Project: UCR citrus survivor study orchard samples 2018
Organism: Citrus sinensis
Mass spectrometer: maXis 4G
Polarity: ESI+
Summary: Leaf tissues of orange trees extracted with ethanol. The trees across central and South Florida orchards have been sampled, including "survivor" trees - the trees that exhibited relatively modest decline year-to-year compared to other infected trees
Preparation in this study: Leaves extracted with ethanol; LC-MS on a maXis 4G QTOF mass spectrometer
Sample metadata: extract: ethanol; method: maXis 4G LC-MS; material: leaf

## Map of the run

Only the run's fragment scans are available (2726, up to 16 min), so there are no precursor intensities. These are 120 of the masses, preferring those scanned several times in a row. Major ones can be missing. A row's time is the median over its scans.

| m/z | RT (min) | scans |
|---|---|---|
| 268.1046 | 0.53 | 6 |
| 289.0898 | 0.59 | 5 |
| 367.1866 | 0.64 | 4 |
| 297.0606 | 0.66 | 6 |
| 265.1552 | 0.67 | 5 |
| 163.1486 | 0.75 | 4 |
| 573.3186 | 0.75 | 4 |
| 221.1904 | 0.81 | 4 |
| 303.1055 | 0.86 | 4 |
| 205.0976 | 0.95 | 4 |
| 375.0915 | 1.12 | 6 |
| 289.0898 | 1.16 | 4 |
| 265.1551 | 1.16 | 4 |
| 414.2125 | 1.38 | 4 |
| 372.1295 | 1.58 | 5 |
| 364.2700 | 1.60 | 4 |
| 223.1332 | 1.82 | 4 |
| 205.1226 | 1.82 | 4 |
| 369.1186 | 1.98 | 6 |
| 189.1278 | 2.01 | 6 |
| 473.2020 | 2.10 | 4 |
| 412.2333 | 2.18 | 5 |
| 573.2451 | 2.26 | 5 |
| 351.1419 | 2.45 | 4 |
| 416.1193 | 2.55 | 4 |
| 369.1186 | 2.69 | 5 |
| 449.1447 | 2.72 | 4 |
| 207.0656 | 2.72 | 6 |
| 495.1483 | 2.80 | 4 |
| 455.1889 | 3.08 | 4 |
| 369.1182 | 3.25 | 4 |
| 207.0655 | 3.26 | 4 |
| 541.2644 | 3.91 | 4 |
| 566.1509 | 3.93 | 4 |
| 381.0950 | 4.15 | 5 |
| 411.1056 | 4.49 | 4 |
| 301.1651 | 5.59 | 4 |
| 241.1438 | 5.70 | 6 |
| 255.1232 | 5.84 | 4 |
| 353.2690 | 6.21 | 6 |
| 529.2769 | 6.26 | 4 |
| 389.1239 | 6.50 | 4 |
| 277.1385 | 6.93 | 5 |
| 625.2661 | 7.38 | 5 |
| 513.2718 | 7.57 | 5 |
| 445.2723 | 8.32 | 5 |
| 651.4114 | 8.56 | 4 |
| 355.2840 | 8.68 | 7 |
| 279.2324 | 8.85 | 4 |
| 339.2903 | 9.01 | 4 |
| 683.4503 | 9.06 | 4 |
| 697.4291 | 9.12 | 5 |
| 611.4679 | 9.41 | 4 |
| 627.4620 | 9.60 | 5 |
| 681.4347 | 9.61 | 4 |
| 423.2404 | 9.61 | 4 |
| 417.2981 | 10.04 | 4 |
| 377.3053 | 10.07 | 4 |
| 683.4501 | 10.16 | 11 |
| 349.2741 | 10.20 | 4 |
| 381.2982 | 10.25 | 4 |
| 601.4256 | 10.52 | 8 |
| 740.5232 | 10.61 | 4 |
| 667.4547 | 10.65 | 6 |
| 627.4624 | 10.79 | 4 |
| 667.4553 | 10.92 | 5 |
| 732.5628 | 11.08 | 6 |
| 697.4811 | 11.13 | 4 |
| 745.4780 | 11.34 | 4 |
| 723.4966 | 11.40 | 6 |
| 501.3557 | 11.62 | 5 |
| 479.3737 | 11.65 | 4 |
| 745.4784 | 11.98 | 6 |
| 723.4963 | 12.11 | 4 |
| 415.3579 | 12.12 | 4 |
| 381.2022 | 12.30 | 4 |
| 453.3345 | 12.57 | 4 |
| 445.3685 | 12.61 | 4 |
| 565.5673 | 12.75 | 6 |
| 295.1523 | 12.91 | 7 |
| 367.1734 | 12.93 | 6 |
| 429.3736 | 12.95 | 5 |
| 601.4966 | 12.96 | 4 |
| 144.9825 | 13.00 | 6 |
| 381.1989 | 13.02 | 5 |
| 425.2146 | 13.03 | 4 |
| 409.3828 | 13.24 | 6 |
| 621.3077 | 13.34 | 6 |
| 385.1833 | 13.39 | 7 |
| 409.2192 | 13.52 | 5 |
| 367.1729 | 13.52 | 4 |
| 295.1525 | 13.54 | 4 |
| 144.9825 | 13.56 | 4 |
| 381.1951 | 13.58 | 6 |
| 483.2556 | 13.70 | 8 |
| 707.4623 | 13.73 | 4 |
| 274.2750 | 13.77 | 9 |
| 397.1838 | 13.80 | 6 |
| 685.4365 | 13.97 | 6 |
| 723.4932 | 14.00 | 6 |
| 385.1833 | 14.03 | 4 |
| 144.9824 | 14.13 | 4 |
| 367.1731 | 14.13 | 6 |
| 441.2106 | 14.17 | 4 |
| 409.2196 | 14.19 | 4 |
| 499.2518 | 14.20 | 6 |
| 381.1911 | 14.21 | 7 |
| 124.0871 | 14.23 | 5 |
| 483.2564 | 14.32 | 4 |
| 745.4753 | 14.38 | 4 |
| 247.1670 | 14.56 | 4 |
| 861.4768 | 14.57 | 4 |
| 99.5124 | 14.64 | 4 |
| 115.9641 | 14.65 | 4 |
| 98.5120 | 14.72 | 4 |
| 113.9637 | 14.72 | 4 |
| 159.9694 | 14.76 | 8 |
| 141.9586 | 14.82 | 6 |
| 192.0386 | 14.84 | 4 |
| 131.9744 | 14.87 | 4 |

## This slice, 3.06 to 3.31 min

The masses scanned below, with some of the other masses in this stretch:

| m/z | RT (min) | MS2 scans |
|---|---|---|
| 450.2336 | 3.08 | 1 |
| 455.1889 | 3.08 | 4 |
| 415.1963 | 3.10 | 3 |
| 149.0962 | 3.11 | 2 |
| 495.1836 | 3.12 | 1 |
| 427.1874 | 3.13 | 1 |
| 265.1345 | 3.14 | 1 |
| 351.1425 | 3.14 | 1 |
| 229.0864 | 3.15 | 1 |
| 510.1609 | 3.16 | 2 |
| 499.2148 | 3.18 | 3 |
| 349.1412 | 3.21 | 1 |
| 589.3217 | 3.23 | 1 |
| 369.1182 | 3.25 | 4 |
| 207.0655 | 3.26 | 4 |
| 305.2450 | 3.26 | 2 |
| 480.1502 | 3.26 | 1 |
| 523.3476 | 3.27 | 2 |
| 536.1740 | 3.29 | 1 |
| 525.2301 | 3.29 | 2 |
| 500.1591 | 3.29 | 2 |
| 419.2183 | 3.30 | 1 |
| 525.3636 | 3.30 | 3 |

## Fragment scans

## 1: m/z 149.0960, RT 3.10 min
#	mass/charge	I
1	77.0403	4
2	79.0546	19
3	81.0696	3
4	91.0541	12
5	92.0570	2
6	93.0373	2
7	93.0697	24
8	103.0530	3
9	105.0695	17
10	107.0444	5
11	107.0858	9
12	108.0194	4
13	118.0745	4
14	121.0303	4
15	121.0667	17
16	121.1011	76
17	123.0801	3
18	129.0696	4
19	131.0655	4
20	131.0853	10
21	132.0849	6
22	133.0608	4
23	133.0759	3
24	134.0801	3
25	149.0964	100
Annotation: Ion formula C10H13O+; adduct and structure open. (p = 1.00).
Peak formulas, by exact mass: m/z 79.0546 C6H7+; m/z 81.0696 C6H9+; m/z 91.0541 C7H7+; m/z 93.0697 C7H9+; m/z 105.0695 C8H9+; m/z 107.0858 C8H11+; m/z 121.1011 C9H13+; m/z 123.0801 C8H11O+; m/z 131.0853 C10H11+; m/z 149.0964 C10H13O+ (precursor)

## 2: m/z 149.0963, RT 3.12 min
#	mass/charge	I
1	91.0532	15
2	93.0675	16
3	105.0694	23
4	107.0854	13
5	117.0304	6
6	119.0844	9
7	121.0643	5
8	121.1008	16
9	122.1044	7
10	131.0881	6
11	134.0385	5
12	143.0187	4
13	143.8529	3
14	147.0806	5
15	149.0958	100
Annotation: Ion formula C10H13O+; adduct and structure open. This scan alone may not settle the call.

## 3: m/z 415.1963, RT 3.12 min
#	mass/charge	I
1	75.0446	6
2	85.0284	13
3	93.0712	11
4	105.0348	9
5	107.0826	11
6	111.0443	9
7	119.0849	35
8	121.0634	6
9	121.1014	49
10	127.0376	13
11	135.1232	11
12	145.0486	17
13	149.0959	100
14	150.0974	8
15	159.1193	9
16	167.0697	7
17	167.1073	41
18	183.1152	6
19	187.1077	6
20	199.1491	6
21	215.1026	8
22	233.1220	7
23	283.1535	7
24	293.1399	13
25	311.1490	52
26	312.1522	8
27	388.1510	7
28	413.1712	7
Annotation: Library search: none. Formula: undetermined. By mass alone: 167.1073 C10H15O2+, 121.1014 C9H13+, 111.0443 C6H7O2+, 85.0284 C4H5O2+, 75.0446 C3H7O2+.

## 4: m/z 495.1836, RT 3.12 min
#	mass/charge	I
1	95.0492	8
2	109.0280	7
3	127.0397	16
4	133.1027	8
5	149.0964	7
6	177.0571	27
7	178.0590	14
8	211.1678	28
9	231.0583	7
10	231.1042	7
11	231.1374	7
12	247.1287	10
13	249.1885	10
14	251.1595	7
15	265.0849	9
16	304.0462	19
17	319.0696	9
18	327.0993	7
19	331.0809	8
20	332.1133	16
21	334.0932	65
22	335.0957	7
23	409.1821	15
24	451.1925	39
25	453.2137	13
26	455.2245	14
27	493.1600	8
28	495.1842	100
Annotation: Best ion formula, uncertain: C22H32NaO11+. This scan alone may not settle the call.

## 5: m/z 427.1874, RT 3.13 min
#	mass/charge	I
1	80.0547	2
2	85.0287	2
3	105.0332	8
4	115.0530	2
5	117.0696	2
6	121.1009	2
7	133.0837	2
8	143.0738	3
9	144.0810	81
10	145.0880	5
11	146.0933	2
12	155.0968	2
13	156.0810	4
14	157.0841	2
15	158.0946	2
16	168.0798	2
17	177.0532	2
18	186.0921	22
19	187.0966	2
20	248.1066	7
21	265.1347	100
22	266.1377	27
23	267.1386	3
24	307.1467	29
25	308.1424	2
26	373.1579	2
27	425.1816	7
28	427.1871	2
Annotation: Ion C23H27N2O6+, likely [M+H]+ of C23H26N2O6; structure open. (p = 0.94).
Chance of each structure for C23H26N2O6 [M+H]+: 23% O=C(NCCc1cn(C2OC(CO)C(O)C(O)C2O)c2ccccc12)c1ccccc1 (in silico); 77% not listed
Peak formulas, by exact mass: m/z 105.0332 C7H5O+; m/z 144.0810 C10H10N+; m/z 186.0921 C12H12NO+; m/z 248.1066 C17H14NO+; m/z 265.1347 C17H17N2O+; m/z 427.1871 C23H27N2O6+ (precursor)

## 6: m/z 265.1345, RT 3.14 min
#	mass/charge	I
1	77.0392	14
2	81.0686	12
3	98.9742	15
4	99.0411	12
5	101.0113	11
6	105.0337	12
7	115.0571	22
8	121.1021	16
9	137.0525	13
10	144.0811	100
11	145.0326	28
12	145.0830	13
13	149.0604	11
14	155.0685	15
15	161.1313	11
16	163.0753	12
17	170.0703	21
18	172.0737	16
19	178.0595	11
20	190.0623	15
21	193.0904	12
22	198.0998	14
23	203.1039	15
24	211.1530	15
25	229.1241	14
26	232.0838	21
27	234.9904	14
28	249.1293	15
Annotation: Best ion formula, uncertain: C17H17N2O+. This scan alone may not settle the call. Some main peaks are unassigned, so the spectrum may be mixed.

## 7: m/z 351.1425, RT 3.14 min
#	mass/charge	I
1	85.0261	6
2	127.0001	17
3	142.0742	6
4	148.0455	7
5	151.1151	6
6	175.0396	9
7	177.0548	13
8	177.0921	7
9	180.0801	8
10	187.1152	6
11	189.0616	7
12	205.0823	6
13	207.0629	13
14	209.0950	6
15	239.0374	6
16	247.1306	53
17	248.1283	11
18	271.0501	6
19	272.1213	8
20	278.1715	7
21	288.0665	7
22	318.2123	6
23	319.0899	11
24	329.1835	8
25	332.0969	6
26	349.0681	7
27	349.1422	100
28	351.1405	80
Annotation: Best ion formula, uncertain: C16H24NaO7+. This scan alone may not settle the call.

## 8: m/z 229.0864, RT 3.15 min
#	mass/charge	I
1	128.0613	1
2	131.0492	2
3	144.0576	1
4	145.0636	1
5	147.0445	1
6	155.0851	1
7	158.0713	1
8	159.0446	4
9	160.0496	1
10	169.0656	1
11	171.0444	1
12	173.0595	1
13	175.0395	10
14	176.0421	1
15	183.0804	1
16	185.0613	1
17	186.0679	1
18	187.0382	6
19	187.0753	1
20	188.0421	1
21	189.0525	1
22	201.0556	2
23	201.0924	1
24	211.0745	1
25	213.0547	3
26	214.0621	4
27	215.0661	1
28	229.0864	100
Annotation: Ion C14H13O3+, likely [M+H]+ of C14H12O3; structure open. (p = 0.98). Likely class: Coumarins and derivatives.
Chance of each structure for C14H12O3 [M+H]+: 10% Seselin, CC1(C)C=Cc2c(ccc3ccc(=O)oc23)O1; 10% Xanthyletin, CC1(C)C=Cc2cc3ccc(=O)oc3cc2O1; 80% not listed
Peak formulas, by exact mass: m/z 131.0492 C9H7O+; m/z 147.0445 C9H7O2+; m/z 155.0851 C12H11+; m/z 159.0446 C10H7O2+; m/z 169.0656 C12H9O+; m/z 171.0444 C11H7O2+; m/z 173.0595 C11H9O2+; m/z 175.0395 C10H7O3+; m/z 183.0804 C13H11O+; m/z 187.0753 C12H11O2+; m/z 201.0556 C12H9O3+; m/z 213.0547 C13H9O3+; m/z 214.0621 C13H10O3+•; m/z 229.0864 C14H13O3+ (precursor)

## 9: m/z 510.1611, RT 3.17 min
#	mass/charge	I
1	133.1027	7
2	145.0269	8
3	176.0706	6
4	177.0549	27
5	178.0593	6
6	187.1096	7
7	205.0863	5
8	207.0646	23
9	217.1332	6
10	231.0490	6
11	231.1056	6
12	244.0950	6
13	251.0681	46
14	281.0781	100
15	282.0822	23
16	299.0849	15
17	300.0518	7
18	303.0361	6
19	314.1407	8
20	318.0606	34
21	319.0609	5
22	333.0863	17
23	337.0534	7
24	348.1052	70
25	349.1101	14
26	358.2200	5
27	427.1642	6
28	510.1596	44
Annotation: Ion C23H28NO12+, likely [M+H]+ of C23H27NO12; structure open.

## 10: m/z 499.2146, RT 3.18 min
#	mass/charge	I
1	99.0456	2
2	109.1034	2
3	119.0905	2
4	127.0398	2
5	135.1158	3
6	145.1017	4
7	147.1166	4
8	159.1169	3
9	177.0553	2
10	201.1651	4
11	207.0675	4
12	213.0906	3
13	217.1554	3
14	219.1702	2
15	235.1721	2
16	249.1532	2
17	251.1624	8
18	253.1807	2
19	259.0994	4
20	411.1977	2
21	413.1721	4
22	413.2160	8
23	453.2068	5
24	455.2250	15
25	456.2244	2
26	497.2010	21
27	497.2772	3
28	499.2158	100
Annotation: Best ion formula, uncertain: C22H36NaO11+.

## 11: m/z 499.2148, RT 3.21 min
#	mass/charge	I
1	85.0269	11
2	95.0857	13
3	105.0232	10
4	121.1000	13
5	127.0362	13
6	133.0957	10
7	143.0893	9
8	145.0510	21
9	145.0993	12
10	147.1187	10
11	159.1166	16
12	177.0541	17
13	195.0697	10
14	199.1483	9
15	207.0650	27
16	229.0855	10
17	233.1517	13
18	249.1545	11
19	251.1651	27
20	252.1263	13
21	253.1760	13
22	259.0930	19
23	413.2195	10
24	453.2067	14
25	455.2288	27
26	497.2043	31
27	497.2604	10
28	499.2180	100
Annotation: Best ion formula, uncertain: C22H36NaO11+. This scan alone may not settle the call.

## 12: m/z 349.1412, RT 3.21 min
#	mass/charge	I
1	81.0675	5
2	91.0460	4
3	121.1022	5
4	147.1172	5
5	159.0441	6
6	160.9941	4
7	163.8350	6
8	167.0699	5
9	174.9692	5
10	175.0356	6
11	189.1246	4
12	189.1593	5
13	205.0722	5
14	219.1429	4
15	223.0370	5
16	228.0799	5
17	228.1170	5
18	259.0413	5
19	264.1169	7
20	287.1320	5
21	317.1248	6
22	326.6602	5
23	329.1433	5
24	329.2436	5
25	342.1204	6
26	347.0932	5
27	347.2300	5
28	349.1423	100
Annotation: Best ion formula, uncertain: C20H22NaO4+. This scan alone may not settle the call.

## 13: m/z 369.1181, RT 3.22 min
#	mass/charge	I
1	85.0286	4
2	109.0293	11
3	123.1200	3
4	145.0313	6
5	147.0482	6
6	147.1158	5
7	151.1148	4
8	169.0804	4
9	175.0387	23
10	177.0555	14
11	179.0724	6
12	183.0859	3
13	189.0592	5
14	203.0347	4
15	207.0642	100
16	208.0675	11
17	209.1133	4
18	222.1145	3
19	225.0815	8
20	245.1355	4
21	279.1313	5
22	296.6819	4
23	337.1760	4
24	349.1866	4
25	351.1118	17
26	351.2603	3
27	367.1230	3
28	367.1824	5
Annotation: Ion C17H21O9+, likely [M+H]+ of C17H20O9; structure open.

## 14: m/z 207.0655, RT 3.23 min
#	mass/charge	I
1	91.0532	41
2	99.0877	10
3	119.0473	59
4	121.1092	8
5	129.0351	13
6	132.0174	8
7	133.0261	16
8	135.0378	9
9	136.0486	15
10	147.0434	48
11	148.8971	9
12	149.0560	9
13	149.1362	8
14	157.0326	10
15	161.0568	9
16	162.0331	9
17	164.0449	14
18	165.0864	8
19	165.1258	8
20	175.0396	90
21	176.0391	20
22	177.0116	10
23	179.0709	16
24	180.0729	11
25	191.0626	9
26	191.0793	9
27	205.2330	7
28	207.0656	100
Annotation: Ion formula C11H11O4+; adduct and structure open. This scan alone may not settle the call.

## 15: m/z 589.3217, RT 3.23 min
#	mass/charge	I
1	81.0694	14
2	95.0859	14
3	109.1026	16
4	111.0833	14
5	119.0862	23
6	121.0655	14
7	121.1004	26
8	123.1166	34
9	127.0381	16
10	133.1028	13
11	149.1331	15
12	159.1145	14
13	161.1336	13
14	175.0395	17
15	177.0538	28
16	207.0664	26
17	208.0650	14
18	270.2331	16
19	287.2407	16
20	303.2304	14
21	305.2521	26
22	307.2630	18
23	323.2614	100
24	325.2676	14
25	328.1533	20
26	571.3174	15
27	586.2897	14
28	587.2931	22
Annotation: Ion formula C29H49O12+; adduct and structure open. This scan alone may not settle the call.

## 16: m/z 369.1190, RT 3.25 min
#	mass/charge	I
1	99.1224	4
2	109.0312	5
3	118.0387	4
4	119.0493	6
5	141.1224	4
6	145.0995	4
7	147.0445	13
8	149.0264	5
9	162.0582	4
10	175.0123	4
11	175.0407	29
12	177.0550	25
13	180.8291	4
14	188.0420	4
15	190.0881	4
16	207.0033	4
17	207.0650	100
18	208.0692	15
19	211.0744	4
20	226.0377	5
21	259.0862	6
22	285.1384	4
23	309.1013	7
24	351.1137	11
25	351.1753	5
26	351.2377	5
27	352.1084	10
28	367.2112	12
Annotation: Ion C17H21O9+, likely [M+H]+ of C17H20O9; structure open. (p = 0.83).
Peak formulas, by exact mass: m/z 119.0493 C8H7O+; m/z 147.0445 C9H7O2+; m/z 177.0550 C10H9O3+; m/z 207.0650 C11H11O4+

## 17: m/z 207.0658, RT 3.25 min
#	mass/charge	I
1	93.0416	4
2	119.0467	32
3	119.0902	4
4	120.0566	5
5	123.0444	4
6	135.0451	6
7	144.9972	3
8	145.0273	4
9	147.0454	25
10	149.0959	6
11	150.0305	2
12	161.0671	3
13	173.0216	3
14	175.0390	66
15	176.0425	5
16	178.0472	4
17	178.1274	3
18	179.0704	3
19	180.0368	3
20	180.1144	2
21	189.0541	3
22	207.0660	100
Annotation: [M+H-H2O]+ of C11H12O5; best candidate, uncertain: Sinapic acid, COc1cc(C=CC(=O)O)cc(OC)c1O. This scan alone may not settle the call. (p = 0.55).
Chance of each structure for C11H12O5 [M+H-H2O]+: 55% Sinapic acid, COc1cc(C=CC(=O)O)cc(OC)c1O; 45% not listed
Peak formulas, by exact mass: m/z 123.0444 C7H7O2+; m/z 135.0451 C8H7O2+; m/z 175.0390 C10H7O3+; m/z 179.0704 C10H11O3+; m/z 189.0541 C11H9O3+; m/z 207.0660 C11H11O4+ (precursor)

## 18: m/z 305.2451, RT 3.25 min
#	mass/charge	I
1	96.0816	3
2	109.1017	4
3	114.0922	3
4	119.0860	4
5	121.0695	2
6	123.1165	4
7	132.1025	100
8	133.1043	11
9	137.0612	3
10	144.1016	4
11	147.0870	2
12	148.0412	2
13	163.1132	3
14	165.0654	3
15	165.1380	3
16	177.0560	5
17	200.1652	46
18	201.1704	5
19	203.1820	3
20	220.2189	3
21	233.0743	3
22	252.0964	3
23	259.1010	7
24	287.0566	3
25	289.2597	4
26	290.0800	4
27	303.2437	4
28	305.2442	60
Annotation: Ion C15H33N2O4+, likely [M+H]+ of C15H32N2O4; structure open. This scan alone may not settle the call. (p = 0.71).
Peak formulas, by exact mass: m/z 119.0860 C9H11+; m/z 123.1165 C9H15+; m/z 132.1025 C6H14NO2+; m/z 200.1652 C11H22NO2+; m/z 305.2442 C15H33N2O4+ (precursor)

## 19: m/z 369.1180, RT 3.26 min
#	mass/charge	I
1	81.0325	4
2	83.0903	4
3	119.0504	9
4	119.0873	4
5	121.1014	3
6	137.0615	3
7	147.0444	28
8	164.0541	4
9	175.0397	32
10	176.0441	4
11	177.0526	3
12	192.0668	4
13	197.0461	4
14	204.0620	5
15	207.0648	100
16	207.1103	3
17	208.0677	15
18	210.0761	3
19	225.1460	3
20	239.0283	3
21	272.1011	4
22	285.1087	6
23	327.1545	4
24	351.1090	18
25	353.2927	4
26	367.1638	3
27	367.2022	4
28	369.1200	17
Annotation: Ion C17H21O9+, likely [M+H]+ of C17H20O9; structure open. (p = 0.95). Likely class: Cinnamic acids and derivatives.
Peak formulas, by exact mass: m/z 147.0444 C9H7O2+; m/z 175.0397 C10H7O3+; m/z 207.0648 C11H11O4+; m/z 351.1090 C17H19O8+; m/z 369.1200 C17H21O9+ (precursor)

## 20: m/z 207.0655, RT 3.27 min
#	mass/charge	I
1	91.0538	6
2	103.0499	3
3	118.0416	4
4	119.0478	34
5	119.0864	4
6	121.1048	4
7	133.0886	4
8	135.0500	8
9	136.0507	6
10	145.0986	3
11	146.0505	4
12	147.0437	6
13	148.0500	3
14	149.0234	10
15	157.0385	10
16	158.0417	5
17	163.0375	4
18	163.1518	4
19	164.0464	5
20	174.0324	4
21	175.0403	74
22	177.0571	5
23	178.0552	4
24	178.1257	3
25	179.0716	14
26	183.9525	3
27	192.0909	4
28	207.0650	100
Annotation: Ion formula C11H11O4+; adduct and structure open. This scan alone may not settle the call.

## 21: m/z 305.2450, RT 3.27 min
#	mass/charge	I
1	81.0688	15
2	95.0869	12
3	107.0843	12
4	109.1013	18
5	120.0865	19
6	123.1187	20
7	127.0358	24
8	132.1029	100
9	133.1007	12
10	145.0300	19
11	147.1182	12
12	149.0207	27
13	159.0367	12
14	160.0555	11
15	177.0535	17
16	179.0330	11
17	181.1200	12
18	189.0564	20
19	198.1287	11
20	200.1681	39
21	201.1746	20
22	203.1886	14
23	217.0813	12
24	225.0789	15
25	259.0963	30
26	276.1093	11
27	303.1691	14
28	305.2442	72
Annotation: Best ion formula, uncertain: C15H33N2O4+. This scan alone may not settle the call. Some main peaks are unassigned, so the spectrum may be mixed.

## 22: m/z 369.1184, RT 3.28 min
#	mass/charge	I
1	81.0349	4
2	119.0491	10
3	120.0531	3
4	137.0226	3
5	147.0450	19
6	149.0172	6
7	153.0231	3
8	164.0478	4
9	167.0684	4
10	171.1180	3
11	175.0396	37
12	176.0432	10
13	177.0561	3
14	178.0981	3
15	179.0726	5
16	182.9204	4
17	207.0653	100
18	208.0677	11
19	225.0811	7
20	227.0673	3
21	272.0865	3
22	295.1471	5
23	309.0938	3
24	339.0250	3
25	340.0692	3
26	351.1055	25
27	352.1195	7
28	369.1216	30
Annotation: Ion C17H21O9+, likely [M+H]+ of C17H20O9; structure open. This scan alone may not settle the call. (p = 0.82).
Peak formulas, by exact mass: m/z 119.0491 C8H7O+; m/z 147.0450 C9H7O2+; m/z 175.0396 C10H7O3+; m/z 207.0653 C11H11O4+; m/z 369.1216 C17H21O9+ (precursor)

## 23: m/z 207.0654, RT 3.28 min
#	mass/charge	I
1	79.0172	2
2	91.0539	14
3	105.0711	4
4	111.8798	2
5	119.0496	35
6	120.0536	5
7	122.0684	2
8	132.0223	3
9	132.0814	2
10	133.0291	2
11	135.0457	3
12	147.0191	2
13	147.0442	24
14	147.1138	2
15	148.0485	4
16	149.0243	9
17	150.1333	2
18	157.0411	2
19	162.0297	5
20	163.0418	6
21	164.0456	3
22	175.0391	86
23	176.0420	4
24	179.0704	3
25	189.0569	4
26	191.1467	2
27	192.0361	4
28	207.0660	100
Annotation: [M+H-H2O]+ of C11H12O5: Sinapic acid, COc1cc(C=CC(=O)O)cc(OC)c1O, or an isomer much like it. (p = 0.96). Likely class: Cinnamic acids and derivatives.
Chance of each structure for C11H12O5 [M+H-H2O]+: 41% Sinapic acid, COc1cc(C=CC(=O)O)cc(OC)c1O; 59% not listed
Peak formulas, by exact mass: m/z 91.0539 C7H7+; m/z 119.0496 C8H7O+; m/z 147.0442 C9H7O2+; m/z 149.0243 C8H5O3+; m/z 175.0391 C10H7O3+; m/z 207.0660 C11H11O4+ (precursor)

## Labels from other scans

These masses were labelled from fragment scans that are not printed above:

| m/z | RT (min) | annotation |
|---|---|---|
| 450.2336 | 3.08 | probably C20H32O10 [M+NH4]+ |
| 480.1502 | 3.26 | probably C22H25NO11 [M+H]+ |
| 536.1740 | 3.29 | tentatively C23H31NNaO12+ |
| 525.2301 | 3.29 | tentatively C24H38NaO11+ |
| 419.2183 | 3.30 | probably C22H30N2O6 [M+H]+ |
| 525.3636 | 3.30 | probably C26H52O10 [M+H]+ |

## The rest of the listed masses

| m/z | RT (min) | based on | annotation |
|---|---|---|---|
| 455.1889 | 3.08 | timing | probably [M+Na]+ of the molecule that gives 450.2336 (C20H32O10) |
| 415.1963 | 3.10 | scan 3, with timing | probably [M+H-H2O]+ of the molecule that gives 450.2336 (C20H32O10) |
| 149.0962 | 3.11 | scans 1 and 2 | C10H13O+ |
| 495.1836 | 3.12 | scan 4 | tentatively C22H32NaO11+ |
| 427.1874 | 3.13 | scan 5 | probably C23H26N2O6 [M+H]+ |
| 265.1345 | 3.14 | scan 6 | tentatively C17H17N2O+ (the spectrum may be mixed) |
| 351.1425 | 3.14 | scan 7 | tentatively C16H24NaO7+ |
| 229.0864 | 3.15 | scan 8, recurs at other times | probably C14H12O3 [M+H]+ (perhaps background, or a peak's tail) |
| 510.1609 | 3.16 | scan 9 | probably C23H27NO12 [M+H]+ |
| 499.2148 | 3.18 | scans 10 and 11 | tentatively C22H36NaO11+ |
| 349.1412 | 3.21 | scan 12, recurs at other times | tentatively C20H22NaO4+ (perhaps background, or a peak's tail) |
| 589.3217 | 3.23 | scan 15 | probably C29H49O12+ |
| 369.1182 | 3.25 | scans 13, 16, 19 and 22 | probably C17H20O9 [M+H]+ |
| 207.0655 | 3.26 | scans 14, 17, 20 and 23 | Sinapic acid or an isomer, C11H12O5 [M+H-H2O]+ |
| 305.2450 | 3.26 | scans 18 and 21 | probably C15H32N2O4 [M+H]+ |
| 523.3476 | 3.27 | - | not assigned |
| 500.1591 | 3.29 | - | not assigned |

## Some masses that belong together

- At 3.08 min, 3 masses probably come from one molecule, C20H32O10: 450.2336 [M+NH4]+, 455.1889 [M+Na]+ and 415.1963 [M+H-H2O]+.